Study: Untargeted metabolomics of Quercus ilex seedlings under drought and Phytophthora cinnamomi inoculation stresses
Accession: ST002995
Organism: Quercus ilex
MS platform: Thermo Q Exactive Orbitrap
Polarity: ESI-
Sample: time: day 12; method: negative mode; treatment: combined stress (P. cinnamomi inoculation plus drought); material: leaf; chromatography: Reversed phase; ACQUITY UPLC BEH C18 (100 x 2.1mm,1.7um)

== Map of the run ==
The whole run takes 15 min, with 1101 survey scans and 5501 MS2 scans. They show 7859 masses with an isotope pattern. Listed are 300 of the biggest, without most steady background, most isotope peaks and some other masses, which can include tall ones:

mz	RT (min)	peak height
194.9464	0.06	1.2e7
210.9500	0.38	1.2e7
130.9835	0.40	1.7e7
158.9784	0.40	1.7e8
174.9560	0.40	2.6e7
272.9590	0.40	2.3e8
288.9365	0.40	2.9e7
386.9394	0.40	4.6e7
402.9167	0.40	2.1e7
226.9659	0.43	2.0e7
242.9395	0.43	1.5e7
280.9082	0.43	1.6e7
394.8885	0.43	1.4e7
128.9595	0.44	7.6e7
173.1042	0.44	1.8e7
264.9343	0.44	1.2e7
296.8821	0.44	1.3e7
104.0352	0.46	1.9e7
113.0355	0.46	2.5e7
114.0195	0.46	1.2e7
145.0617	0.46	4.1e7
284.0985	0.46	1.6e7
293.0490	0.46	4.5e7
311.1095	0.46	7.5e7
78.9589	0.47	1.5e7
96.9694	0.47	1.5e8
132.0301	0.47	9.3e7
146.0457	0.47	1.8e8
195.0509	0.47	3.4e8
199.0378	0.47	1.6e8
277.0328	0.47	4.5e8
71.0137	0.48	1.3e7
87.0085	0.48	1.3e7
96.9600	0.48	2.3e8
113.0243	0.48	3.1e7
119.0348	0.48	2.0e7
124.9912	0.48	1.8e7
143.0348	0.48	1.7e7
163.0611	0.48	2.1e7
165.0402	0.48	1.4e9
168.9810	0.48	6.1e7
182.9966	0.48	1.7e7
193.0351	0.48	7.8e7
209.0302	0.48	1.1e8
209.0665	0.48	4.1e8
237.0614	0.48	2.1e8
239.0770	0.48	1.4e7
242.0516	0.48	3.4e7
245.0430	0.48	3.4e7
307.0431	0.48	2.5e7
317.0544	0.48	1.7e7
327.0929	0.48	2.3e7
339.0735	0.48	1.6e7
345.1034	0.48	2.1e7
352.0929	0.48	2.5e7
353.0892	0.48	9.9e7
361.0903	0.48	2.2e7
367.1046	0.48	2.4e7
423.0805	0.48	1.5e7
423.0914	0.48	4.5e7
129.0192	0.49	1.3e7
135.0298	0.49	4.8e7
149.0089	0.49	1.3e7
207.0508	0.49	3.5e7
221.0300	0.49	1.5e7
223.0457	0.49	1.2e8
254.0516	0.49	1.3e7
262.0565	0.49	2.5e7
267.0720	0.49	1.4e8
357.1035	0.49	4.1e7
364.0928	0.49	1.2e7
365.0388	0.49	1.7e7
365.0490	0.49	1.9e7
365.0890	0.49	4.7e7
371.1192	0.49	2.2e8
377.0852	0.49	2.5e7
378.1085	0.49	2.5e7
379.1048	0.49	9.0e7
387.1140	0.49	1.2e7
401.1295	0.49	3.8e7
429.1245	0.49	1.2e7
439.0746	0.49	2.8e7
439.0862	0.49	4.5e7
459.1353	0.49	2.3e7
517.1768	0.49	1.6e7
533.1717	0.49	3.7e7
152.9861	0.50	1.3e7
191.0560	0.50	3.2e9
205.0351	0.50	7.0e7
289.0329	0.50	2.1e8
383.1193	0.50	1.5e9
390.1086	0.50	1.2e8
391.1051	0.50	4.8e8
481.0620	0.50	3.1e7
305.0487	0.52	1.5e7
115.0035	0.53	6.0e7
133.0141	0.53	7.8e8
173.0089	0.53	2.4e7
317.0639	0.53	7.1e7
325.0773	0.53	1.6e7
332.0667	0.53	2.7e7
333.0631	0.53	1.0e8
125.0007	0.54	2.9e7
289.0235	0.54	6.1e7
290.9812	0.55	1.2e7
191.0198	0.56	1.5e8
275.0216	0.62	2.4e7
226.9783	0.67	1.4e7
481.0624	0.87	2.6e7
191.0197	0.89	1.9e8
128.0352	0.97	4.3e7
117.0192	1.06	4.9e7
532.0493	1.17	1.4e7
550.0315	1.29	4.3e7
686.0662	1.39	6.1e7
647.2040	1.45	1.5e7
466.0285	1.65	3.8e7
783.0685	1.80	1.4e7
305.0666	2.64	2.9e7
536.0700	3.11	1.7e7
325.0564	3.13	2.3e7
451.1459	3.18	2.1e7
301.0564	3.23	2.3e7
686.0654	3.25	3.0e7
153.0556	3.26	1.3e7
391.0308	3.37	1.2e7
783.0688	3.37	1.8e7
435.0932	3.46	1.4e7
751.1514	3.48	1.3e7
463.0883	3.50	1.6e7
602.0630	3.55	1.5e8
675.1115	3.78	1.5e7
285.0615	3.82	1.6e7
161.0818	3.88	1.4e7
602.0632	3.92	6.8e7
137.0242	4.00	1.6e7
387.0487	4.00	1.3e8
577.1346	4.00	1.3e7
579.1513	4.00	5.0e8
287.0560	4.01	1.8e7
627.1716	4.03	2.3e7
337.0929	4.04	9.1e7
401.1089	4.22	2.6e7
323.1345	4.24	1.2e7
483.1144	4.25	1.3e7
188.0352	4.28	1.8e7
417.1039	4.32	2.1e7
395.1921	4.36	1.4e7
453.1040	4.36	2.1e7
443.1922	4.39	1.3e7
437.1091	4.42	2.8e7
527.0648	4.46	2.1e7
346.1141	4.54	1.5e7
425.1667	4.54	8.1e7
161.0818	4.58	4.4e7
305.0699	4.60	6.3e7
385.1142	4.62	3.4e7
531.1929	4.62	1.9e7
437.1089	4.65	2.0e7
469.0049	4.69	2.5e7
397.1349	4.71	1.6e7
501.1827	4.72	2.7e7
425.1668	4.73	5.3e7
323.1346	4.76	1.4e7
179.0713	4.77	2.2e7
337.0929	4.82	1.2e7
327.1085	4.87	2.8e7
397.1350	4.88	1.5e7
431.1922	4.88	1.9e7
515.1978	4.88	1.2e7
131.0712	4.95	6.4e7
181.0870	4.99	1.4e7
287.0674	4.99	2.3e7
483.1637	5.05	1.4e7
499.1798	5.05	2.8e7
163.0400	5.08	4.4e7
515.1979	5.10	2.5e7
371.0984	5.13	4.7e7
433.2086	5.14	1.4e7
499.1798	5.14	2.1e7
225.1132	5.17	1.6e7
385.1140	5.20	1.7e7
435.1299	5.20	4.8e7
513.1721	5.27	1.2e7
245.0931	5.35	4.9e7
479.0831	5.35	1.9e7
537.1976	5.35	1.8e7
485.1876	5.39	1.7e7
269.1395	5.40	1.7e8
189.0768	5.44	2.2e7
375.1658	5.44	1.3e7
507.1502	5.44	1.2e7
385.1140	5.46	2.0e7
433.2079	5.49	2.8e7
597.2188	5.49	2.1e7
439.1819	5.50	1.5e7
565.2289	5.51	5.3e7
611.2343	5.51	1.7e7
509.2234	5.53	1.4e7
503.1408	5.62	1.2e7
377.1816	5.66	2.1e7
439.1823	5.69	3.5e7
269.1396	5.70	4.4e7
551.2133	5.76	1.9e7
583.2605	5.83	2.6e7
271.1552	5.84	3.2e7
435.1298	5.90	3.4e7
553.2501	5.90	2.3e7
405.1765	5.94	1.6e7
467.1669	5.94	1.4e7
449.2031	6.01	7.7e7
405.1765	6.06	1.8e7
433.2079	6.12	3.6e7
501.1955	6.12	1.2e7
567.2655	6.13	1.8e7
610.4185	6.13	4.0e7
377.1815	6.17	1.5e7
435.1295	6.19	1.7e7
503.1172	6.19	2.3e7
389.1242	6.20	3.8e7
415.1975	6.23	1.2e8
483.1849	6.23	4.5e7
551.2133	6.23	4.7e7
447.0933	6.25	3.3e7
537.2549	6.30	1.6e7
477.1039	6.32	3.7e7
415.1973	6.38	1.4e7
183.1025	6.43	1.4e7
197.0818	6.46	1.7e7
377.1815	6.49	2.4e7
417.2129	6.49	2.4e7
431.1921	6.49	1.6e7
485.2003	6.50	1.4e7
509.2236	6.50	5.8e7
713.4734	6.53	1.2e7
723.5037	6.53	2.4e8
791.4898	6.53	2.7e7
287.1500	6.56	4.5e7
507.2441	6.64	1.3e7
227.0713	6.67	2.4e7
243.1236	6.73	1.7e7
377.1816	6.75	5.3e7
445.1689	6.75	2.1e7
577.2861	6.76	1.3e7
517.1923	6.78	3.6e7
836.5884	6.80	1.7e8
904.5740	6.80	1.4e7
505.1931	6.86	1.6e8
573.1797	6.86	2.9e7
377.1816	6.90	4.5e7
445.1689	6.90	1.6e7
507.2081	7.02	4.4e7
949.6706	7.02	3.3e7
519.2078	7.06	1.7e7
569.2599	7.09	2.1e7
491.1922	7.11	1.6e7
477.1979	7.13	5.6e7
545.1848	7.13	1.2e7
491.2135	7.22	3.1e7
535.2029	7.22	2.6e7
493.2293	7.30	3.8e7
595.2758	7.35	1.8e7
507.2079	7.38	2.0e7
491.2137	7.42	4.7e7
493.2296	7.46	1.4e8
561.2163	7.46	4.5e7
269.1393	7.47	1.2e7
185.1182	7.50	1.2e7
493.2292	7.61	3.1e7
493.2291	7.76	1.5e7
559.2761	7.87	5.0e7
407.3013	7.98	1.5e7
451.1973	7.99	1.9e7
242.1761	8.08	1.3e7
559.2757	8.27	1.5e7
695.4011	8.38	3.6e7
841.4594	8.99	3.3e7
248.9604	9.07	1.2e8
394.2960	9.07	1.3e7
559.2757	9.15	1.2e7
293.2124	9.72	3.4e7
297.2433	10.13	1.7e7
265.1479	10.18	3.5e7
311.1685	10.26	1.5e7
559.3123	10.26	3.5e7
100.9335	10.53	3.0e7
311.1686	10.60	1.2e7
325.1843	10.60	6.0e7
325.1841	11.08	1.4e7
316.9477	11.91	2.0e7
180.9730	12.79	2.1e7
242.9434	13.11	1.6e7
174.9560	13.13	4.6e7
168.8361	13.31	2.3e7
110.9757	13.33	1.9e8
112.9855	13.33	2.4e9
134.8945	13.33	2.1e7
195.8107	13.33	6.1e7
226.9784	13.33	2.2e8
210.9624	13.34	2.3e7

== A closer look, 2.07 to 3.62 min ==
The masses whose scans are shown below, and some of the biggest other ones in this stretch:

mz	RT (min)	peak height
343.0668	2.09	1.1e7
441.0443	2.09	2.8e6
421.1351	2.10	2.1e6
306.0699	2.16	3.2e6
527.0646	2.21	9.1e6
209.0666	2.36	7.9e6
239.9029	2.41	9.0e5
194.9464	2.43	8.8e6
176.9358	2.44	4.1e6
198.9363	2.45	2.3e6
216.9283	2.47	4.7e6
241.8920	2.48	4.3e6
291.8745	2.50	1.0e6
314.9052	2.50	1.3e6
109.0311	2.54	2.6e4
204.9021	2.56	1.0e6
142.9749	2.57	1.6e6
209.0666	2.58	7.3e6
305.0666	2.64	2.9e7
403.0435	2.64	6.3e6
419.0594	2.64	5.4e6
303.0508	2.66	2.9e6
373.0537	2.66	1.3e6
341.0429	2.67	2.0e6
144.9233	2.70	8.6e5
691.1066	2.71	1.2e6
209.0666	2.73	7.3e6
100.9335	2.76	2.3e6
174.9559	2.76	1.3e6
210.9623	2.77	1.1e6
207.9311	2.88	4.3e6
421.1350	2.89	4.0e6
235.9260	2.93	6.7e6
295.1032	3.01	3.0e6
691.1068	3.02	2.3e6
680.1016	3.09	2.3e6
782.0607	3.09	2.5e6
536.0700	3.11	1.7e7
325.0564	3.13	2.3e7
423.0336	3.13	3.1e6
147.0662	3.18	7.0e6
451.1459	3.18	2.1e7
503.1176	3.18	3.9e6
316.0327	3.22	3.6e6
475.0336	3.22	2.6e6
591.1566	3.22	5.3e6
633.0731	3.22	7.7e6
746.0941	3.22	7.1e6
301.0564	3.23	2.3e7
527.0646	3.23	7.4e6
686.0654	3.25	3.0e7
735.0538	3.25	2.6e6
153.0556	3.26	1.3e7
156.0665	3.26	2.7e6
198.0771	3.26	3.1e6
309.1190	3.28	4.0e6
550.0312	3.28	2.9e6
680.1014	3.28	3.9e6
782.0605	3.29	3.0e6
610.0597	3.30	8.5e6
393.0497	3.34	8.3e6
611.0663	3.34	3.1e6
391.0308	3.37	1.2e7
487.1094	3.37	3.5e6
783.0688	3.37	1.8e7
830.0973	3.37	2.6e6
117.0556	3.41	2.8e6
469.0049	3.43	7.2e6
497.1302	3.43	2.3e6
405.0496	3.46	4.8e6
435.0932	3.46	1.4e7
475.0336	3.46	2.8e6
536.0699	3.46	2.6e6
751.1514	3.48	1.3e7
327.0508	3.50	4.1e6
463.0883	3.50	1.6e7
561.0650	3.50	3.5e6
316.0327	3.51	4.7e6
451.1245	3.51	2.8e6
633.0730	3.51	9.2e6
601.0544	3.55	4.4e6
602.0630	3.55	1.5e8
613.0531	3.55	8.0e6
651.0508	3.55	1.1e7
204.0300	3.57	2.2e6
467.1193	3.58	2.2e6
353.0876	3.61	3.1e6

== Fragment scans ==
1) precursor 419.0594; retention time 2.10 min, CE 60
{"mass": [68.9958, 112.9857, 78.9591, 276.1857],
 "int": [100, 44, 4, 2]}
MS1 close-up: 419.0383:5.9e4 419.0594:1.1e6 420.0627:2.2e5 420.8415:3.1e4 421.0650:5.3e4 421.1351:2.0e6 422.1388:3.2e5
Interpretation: Composition C17H14F3O9-; not identified further. This ion alone may not settle the call. Confidence 0.98.
Assigned peaks:
  112.9857: C2F3O2-
  68.9958: CF3-

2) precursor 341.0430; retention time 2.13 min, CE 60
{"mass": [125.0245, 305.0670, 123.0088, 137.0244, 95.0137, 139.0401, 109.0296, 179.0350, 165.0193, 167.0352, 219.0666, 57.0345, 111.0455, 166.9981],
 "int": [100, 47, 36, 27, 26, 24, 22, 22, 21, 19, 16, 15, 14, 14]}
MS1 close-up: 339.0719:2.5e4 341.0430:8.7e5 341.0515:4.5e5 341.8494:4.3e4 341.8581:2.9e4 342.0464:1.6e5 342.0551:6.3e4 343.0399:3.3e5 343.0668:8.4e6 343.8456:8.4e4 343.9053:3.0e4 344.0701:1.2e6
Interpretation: Likely Epigallocatechin, Oc1cc(O)c2c(c1)OC(c1cc(O)c(O)c(O)c1)C(O)C2 or a close isomer (C15H14O7, [M+Cl]-). Confidence 0.84.
Chance of each structure for C15H14O7 [M+Cl]-:
  Epigallocatechin, Oc1cc(O)c2c(c1)OC(c1cc(O)c(O)c(O)c1)C(O)C2: 0.49
  Oc1cc(O)c2c(c1)OC(c1ccc(O)c(O)c1O)C(O)C2: 0.07
  Oc1cc(O)c(C2Oc3cc(O)cc(O)c3CC2O)c(O)c1: 0.06
  1,3-bis(2,4,6-trihydroxyphenyl)propan-2-one, O=C(Cc1c(O)cc(O)cc1O)Cc1c(O)cc(O)cc1O: 0.04
  not listed: 0.34
Assigned peaks:
  305.0670: C15H13O7- loss of HCl
  219.0666: C12H11O4-
  179.0350: C9H7O4-
  167.0352: C8H7O4-
  165.0193: C8H5O4-
  139.0401: C7H7O3-
  137.0244: C7H5O3-
  125.0245: C6H5O3-
  111.0455: C6H7O2-
  109.0296: C6H5O2-
  95.0137: C5H3O2-
  57.0345: C3H5O-

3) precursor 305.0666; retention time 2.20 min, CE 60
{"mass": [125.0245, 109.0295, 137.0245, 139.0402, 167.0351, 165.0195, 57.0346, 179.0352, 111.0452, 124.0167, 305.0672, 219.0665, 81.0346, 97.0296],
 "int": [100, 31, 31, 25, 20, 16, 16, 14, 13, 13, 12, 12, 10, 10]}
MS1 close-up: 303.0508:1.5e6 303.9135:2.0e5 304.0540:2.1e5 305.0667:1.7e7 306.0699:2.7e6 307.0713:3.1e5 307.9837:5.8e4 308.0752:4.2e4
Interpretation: Comes out with scan 2, and the two masses fit one molecule, C15H14O7, as [M+Cl]- there and [M-H]- here. Epigallocatechin, C15H14O7, [M-H]-, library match (level 2). SMILES Oc1cc(O)c2c(c1)OC(c1cc(O)c(O)c(O)c1)C(O)C2.
Assigned peaks:
  305.0672: C15H13O7- (precursor)
  219.0665: C12H11O4- loss of C3H2O3
  179.0352: C9H7O4- from *C1Oc2cc(O)cc(O)c2CC1O
  167.0351: C8H7O4-
  165.0195: C8H5O4-
  139.0402: C7H7O3-
  137.0245: C7H5O3-
  125.0245: C6H5O3- from *c1cc(O)c(O)c(O)c1
  124.0167: C6H4O3-•
  111.0452: C6H7O2-
  109.0295: C6H5O2-
  97.0296: C5H5O2-
  81.0346: C5H5O-
  57.0346: C3H5O-

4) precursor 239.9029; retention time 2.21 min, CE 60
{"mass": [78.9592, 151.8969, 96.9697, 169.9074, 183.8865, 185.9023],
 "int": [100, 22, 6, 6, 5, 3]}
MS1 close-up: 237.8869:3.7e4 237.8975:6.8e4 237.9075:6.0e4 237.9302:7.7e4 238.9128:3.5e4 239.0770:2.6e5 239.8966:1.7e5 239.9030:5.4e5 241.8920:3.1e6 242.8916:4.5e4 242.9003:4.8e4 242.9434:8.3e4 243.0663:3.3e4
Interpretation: Likely inorganic or metal-containing ion. Confidence 0.80.

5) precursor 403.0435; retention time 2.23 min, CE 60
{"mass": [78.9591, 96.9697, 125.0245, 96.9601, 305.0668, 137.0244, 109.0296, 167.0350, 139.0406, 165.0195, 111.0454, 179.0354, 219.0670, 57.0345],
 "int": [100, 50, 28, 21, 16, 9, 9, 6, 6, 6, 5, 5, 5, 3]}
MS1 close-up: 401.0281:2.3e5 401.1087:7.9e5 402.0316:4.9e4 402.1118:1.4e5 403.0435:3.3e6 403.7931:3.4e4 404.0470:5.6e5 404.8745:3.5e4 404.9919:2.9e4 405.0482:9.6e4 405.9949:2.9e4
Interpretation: Likely formula C15H17O11P ([M-H]-, ion C15H16O11P-). Confidence 0.86.
Assigned peaks:
  305.0668: C15H13O7- loss of H3PO4
  219.0670: C12H11O4-
  179.0354: C9H7O4-
  167.0350: C8H7O4-
  165.0195: C8H5O4-
  139.0406: C7H7O3-
  137.0244: C7H5O3-
  125.0245: C6H5O3-
  111.0454: C6H7O2-
  109.0296: C6H5O2-
  96.9697: H2O4P-
  78.9591: O3P-

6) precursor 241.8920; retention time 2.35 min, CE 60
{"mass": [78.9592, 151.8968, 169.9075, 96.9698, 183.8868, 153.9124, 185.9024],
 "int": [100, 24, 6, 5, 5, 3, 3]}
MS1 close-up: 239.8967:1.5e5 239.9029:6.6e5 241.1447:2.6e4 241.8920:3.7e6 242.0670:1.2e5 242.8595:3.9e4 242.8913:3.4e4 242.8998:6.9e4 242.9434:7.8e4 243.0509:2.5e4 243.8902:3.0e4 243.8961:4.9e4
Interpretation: Likely inorganic or metal-containing ion. Confidence 0.80.

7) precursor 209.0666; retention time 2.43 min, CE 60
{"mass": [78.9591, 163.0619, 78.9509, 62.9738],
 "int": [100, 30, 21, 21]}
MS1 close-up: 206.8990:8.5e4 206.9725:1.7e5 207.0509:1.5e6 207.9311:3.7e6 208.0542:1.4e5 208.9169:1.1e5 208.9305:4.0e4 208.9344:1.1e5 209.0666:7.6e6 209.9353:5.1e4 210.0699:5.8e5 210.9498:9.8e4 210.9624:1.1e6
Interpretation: Composition C7H13O7-; not identified further. Some main peaks are unassigned, so the spectrum may be mixed.

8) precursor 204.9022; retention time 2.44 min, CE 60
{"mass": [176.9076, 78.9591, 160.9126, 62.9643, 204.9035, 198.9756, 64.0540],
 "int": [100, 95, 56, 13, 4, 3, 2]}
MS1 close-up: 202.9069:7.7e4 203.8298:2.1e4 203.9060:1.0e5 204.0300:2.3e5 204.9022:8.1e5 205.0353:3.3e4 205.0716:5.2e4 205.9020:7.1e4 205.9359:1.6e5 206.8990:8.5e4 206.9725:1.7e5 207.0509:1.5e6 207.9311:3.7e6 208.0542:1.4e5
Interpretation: Likely inorganic or metal-containing ion. Confidence 0.80.

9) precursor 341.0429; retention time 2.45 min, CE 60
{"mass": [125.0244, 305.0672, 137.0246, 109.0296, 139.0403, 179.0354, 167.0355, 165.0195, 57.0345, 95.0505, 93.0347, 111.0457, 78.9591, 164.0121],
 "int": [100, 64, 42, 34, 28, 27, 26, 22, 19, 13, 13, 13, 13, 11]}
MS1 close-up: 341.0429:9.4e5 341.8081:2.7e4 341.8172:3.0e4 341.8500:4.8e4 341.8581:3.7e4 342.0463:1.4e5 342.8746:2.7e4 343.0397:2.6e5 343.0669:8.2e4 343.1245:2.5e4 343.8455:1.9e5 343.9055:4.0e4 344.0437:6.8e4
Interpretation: Likely Epigallocatechin, Oc1cc(O)c2c(c1)OC(c1cc(O)c(O)c(O)c1)C(O)C2 or a close isomer (C15H14O7, [M+Cl]-). Confidence 0.84.
Chance of each structure for C15H14O7 [M+Cl]-:
  Epigallocatechin, Oc1cc(O)c2c(c1)OC(c1cc(O)c(O)c(O)c1)C(O)C2: 0.48
  Oc1cc(O)c2c(c1)OC(c1ccc(O)c(O)c1O)C(O)C2: 0.07
  Oc1cc(O)c(C2Oc3cc(O)cc(O)c3CC2O)c(O)c1: 0.06
  1,3-bis(2,4,6-trihydroxyphenyl)propan-2-one, O=C(Cc1c(O)cc(O)cc1O)Cc1c(O)cc(O)cc1O: 0.04
  not listed: 0.35
Assigned peaks:
  305.0672: C15H13O7- loss of HCl
  179.0354: C9H7O4-
  167.0355: C8H7O4-
  165.0195: C8H5O4-
  139.0403: C7H7O3-
  137.0246: C7H5O3-
  125.0244: C6H5O3-
  111.0457: C6H7O2-
  109.0296: C6H5O2-
  95.0505: C6H7O-
  93.0347: C6H5O-
  78.9591: CClO2-
  57.0345: C3H5O-

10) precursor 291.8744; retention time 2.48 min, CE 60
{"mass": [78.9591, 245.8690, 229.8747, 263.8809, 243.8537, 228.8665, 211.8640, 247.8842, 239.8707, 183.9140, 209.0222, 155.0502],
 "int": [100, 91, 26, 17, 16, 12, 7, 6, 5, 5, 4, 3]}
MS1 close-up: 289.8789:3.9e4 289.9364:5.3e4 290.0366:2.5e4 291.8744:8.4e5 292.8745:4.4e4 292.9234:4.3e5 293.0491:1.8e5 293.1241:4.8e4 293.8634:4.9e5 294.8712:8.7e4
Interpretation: Likely inorganic or metal-containing ion. Confidence 0.80.

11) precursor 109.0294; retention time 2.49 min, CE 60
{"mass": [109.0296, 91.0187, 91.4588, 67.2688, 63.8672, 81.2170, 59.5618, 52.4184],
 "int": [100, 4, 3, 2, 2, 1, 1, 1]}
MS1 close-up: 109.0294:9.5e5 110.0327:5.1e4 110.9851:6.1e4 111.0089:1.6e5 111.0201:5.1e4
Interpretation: Composition C6H5O2-; not identified further. This scan alone may not settle the call.

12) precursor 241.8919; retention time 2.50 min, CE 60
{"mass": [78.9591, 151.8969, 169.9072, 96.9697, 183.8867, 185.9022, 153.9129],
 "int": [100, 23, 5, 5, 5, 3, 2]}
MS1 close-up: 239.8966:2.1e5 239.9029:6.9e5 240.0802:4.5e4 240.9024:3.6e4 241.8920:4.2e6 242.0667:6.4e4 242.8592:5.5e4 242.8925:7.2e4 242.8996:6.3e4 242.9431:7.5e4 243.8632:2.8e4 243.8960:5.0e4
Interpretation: Likely inorganic or metal-containing ion. Confidence 0.80.

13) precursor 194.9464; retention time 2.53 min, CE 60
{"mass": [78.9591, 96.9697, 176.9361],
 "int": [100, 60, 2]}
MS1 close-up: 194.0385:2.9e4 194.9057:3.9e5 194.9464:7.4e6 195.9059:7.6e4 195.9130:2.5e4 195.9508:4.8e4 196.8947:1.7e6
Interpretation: Likely inorganic or metal-containing ion. Confidence 0.80.

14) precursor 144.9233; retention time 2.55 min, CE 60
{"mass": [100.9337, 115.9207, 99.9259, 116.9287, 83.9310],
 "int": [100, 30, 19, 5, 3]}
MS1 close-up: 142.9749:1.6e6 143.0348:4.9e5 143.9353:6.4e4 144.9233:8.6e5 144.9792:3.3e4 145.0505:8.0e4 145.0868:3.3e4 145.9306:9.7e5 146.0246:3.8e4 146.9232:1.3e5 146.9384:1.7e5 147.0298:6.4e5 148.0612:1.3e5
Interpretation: Likely inorganic or metal-containing ion. Confidence 0.80.

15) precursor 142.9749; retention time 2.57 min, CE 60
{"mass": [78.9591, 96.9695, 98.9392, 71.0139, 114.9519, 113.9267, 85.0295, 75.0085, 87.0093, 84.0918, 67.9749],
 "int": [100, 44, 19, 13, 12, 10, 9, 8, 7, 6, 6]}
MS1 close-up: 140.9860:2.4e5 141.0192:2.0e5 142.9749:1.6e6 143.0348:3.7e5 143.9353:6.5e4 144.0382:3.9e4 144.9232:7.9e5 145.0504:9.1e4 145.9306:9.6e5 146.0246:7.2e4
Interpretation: Ion formula probably CH4O6P-. Confidence 0.87.
Assigned peaks:
  96.9695: H2O4P- loss of CH2O2
  78.9591: O3P- loss of CH2O2 + H2O

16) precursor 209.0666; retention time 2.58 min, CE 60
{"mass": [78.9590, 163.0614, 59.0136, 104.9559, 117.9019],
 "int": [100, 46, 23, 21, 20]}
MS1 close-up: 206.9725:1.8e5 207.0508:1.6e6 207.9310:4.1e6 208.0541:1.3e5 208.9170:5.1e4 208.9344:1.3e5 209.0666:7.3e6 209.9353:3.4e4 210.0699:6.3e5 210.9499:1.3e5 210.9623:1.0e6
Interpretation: Composition C7H13O7-; not identified further. Some main peaks are unassigned, so the spectrum may be mixed.

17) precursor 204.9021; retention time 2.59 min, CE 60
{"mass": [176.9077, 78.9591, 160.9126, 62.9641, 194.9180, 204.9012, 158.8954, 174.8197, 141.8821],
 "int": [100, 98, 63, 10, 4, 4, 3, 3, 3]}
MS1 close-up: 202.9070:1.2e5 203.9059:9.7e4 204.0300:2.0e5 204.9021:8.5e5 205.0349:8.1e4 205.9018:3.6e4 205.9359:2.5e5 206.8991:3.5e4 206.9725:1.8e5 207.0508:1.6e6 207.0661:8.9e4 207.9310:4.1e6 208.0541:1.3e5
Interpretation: Likely inorganic or metal-containing ion. Confidence 0.80.

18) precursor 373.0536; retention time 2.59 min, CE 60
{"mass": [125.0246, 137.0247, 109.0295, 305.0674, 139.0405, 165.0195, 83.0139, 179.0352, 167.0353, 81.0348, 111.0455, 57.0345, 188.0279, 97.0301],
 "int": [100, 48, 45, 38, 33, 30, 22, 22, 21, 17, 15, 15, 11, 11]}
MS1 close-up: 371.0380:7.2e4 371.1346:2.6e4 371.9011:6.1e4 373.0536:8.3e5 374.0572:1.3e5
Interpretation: This mass peaks at the same time as that of scan 2, and the two masses fit one molecule, C15H14O7, as [M+Cl]- there and [M-H+HCOONa]- here. [M-H+HCOONa]- of C15H14O7, probably Epigallocatechin, Oc1cc(O)c2c(c1)OC(c1cc(O)c(O)c(O)c1)C(O)C2. This ion alone may not settle the call. Confidence 0.70.
Assigned peaks:
  305.0674: C15H13O7- loss of CHNaO2
  179.0352: C9H7O4- from *C1Oc2cc(O)cc(O)c2CC1O
  167.0353: C8H7O4-
  165.0195: C8H5O4-
  139.0405: C7H7O3-
  137.0247: C7H5O3-
  125.0246: C6H5O3- from *c1cc(O)c(O)c(O)c1
  111.0455: C6H7O2-
  109.0295: C6H5O2-
  97.0301: C5H5O2-
  83.0139: C4H3O2-
  81.0348: C5H5O-
  57.0345: C3H5O-

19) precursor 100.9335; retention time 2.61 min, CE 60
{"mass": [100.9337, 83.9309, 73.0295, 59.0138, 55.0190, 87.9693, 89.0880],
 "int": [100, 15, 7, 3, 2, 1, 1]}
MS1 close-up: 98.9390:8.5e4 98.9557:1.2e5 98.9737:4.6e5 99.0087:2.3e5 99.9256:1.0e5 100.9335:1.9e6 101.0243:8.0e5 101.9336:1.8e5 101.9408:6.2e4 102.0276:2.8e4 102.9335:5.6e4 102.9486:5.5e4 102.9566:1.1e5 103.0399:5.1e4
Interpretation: No confident formula. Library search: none.

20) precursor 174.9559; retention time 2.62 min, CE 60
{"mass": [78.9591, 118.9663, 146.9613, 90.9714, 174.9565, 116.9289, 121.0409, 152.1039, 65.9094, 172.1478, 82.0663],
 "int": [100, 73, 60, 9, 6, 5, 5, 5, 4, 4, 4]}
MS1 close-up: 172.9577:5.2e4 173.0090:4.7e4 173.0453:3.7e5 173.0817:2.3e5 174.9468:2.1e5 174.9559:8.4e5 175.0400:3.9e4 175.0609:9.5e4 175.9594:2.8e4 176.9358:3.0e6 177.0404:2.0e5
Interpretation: Likely inorganic or metal-containing ion. Confidence 0.80.

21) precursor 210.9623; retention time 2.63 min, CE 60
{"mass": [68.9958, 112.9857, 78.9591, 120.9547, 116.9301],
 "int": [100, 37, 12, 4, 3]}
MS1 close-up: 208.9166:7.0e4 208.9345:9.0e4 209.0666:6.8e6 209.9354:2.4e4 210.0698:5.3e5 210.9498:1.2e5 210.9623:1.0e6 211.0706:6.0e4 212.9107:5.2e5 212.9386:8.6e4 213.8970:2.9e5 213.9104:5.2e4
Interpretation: Ion formula probably C2H5NaO8P-. This ion alone may not settle the call. Confidence 0.84.
Assigned peaks:
  112.9857: C2H2NaO4- loss of H3PO4
  78.9591: O3P-
  68.9958: CH2NaO2-

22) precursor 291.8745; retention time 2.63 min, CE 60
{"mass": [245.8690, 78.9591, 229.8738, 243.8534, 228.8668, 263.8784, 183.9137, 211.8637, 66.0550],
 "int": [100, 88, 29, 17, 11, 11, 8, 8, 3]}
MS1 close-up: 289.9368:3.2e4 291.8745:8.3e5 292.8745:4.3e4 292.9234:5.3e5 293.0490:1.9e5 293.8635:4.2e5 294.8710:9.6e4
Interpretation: Likely inorganic or metal-containing ion. Confidence 0.80.

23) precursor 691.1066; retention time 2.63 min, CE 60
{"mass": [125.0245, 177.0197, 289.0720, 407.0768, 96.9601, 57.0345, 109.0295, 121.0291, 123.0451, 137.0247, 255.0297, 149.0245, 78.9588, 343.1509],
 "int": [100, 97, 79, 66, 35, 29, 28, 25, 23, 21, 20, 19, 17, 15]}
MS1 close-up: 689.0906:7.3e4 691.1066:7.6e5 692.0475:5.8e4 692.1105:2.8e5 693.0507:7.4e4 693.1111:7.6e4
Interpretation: Fragments with one fitting formula: 125.0245 C6H5O3-, 123.0451 C7H7O2-, 121.0291 C7H5O2-, 109.0295 C6H5O2-, 57.0345 C3H5O-. No confident formula. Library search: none.

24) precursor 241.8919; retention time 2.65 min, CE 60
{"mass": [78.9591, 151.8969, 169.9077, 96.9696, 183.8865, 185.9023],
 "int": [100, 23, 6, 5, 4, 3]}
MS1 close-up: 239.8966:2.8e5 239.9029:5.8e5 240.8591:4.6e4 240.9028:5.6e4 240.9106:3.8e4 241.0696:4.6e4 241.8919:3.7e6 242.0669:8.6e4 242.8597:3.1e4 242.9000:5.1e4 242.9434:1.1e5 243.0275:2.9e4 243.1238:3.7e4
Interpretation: Likely inorganic or metal-containing ion. Confidence 0.80.

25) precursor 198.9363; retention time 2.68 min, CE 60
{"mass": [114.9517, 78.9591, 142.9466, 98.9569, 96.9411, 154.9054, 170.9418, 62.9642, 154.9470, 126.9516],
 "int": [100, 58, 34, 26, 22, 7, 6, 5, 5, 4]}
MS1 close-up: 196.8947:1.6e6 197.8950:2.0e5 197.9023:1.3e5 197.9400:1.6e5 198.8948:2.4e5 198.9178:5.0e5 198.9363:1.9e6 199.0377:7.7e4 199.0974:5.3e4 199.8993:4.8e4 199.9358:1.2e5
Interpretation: Likely inorganic or metal-containing ion. Confidence 0.80.

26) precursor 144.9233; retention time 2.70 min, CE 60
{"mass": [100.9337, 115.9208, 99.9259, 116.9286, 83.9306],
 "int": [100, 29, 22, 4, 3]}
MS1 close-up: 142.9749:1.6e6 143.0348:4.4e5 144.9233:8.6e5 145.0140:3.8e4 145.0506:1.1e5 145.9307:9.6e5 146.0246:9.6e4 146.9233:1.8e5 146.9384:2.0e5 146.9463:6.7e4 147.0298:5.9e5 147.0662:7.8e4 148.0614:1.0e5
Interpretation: Likely inorganic or metal-containing ion. Confidence 0.80.

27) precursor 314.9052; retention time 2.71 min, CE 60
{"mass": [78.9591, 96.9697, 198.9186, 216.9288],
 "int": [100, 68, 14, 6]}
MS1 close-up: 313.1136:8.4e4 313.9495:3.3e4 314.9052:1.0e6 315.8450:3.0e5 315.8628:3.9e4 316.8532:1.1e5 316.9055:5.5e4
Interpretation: Likely inorganic or metal-containing ion. Confidence 0.80.

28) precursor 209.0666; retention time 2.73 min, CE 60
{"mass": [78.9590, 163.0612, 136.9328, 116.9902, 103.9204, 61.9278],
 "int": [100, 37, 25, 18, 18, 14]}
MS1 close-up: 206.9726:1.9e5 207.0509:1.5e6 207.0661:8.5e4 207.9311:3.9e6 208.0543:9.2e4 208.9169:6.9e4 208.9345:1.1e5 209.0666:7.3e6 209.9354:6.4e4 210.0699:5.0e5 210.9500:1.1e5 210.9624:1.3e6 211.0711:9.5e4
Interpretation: Composition C7H13O7-; not identified further. This scan alone may not settle the call. Some main peaks are unassigned, so the spectrum may be mixed.

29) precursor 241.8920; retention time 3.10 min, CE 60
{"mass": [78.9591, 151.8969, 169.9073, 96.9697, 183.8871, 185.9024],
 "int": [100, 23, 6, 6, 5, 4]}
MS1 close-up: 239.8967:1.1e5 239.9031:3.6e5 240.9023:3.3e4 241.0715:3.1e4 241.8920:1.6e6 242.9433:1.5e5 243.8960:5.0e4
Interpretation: Likely inorganic or metal-containing ion. Confidence 0.80.

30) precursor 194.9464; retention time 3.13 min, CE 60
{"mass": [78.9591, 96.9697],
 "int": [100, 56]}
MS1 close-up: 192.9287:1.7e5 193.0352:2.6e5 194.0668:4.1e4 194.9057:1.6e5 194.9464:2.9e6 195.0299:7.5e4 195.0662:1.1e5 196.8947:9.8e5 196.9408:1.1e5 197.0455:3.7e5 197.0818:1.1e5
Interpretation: Likely inorganic or metal-containing ion. Confidence 0.80.

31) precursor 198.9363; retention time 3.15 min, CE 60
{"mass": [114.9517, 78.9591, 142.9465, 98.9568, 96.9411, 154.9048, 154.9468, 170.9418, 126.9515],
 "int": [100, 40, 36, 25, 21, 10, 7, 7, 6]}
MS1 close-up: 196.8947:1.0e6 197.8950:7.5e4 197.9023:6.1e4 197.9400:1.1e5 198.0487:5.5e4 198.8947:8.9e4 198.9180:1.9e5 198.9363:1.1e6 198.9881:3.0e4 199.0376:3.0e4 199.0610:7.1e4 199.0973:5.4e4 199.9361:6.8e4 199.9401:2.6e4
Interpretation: Likely inorganic or metal-containing ion. Confidence 0.80.

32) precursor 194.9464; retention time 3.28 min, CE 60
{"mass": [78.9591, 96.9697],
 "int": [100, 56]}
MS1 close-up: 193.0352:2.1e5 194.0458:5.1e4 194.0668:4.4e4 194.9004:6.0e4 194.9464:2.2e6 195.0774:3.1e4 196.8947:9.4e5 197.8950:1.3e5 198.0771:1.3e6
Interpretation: Likely inorganic or metal-containing ion. Confidence 0.80.

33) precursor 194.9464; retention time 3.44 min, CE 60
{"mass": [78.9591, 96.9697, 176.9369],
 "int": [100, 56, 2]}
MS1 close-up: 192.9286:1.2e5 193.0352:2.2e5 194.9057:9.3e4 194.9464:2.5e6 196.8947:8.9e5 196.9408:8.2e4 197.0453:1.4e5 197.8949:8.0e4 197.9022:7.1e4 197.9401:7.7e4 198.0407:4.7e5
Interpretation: Likely inorganic or metal-containing ion. Confidence 0.80.

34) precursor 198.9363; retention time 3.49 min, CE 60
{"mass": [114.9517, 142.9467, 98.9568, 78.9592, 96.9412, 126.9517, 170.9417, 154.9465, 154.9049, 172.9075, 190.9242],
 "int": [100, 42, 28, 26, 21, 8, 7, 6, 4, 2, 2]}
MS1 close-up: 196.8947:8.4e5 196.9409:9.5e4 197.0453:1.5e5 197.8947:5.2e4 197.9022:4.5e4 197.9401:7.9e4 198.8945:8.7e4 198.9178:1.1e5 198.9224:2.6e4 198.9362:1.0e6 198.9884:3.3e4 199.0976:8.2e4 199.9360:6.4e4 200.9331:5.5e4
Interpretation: Likely inorganic or metal-containing ion. Confidence 0.80.

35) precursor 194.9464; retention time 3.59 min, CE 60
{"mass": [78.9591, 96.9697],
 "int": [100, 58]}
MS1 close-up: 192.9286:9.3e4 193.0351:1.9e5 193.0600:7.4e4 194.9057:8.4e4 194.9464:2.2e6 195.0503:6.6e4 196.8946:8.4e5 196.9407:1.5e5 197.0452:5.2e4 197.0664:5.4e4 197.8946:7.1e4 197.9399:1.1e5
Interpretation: Likely inorganic or metal-containing ion. Confidence 0.80.

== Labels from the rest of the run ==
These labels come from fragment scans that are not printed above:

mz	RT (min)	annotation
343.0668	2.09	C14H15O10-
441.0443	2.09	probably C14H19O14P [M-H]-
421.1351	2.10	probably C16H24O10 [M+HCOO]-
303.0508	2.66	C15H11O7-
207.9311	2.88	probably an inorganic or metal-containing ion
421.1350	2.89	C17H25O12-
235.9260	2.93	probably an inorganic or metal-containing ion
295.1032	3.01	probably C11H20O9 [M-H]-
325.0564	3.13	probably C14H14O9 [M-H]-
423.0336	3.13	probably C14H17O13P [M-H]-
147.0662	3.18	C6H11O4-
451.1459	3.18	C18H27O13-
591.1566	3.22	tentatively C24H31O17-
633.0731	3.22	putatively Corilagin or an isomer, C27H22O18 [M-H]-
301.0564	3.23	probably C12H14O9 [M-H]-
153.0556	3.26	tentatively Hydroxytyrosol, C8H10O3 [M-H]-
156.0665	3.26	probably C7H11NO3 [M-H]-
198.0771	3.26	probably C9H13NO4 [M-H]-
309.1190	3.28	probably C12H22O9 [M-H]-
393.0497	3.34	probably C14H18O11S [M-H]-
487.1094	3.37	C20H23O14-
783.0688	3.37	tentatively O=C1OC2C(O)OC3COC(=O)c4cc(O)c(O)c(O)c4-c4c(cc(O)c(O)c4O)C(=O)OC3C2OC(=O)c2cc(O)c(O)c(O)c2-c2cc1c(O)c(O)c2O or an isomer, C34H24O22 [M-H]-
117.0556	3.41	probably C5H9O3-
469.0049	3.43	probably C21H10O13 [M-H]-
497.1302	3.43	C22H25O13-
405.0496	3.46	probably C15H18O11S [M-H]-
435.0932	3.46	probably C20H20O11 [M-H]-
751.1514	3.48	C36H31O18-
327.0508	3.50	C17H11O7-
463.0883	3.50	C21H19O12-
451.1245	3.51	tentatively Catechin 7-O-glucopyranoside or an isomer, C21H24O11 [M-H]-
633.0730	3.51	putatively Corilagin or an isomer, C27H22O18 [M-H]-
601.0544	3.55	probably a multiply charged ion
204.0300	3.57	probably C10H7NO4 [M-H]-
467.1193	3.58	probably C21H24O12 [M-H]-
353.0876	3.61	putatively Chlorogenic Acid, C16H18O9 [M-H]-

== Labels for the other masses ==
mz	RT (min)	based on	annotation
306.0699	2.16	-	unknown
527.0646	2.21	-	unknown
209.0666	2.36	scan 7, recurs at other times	probably C7H13O7- (the spectrum may be mixed) (perhaps background, or a peak's tail)
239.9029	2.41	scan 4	probably an inorganic or metal-containing ion
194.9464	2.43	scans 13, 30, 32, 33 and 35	probably an inorganic or metal-containing ion
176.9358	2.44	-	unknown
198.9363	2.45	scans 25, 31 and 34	probably an inorganic or metal-containing ion
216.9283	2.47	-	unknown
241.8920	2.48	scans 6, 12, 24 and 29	probably an inorganic or metal-containing ion
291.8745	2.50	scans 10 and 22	probably an inorganic or metal-containing ion
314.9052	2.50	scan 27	probably an inorganic or metal-containing ion
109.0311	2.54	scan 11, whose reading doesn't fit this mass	unknown
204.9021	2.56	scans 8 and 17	probably an inorganic or metal-containing ion
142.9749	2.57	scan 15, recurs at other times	tentatively CH4O6P- (perhaps background, or a peak's tail)
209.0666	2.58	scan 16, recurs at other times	probably C7H13O7- (the spectrum may be mixed) (perhaps background, or a peak's tail)
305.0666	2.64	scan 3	putatively Epigallocatechin, C15H14O7 [M-H]-
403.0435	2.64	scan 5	probably C15H17O11P [M-H]-
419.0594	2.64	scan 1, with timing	probably [M+CF3COO]- of the molecule that gives 305.0666 (putatively Epigallocatechin)
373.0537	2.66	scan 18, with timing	probably [M-H+HCOONa]- of the molecule that gives 305.0666 (putatively Epigallocatechin)
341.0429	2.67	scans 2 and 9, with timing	probably [M+Cl]- of the molecule that gives 305.0666 (putatively Epigallocatechin)
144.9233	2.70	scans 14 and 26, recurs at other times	probably an inorganic or metal-containing ion (perhaps background, or a peak's tail)
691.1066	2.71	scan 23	unknown
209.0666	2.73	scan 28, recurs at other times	probably C7H13O7- (the spectrum may be mixed) (perhaps background, or a peak's tail)
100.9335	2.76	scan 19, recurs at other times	unknown (perhaps background, or a peak's tail)
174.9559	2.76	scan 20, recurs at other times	probably an inorganic or metal-containing ion (perhaps background, or a peak's tail)
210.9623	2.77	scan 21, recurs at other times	tentatively C2H5NaO8P- (perhaps background, or a peak's tail)
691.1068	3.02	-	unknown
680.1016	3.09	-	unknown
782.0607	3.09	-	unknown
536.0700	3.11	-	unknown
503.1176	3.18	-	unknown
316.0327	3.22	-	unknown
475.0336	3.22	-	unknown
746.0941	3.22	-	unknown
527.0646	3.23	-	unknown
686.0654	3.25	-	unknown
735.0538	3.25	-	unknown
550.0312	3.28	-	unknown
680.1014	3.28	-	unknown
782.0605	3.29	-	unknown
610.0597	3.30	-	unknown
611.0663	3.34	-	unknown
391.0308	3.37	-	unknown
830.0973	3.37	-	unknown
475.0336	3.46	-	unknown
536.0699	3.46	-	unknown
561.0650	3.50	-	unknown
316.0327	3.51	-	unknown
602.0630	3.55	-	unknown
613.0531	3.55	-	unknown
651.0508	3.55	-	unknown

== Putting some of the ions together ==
- At 2.64 min, 4 masses probably come from one molecule, putatively Epigallocatechin (C15H14O7): 305.0666 [M-H]-, 341.0429 [M+Cl]-, 373.0537 [M-H+HCOONa]- and 419.0594 [M+CF3COO]-.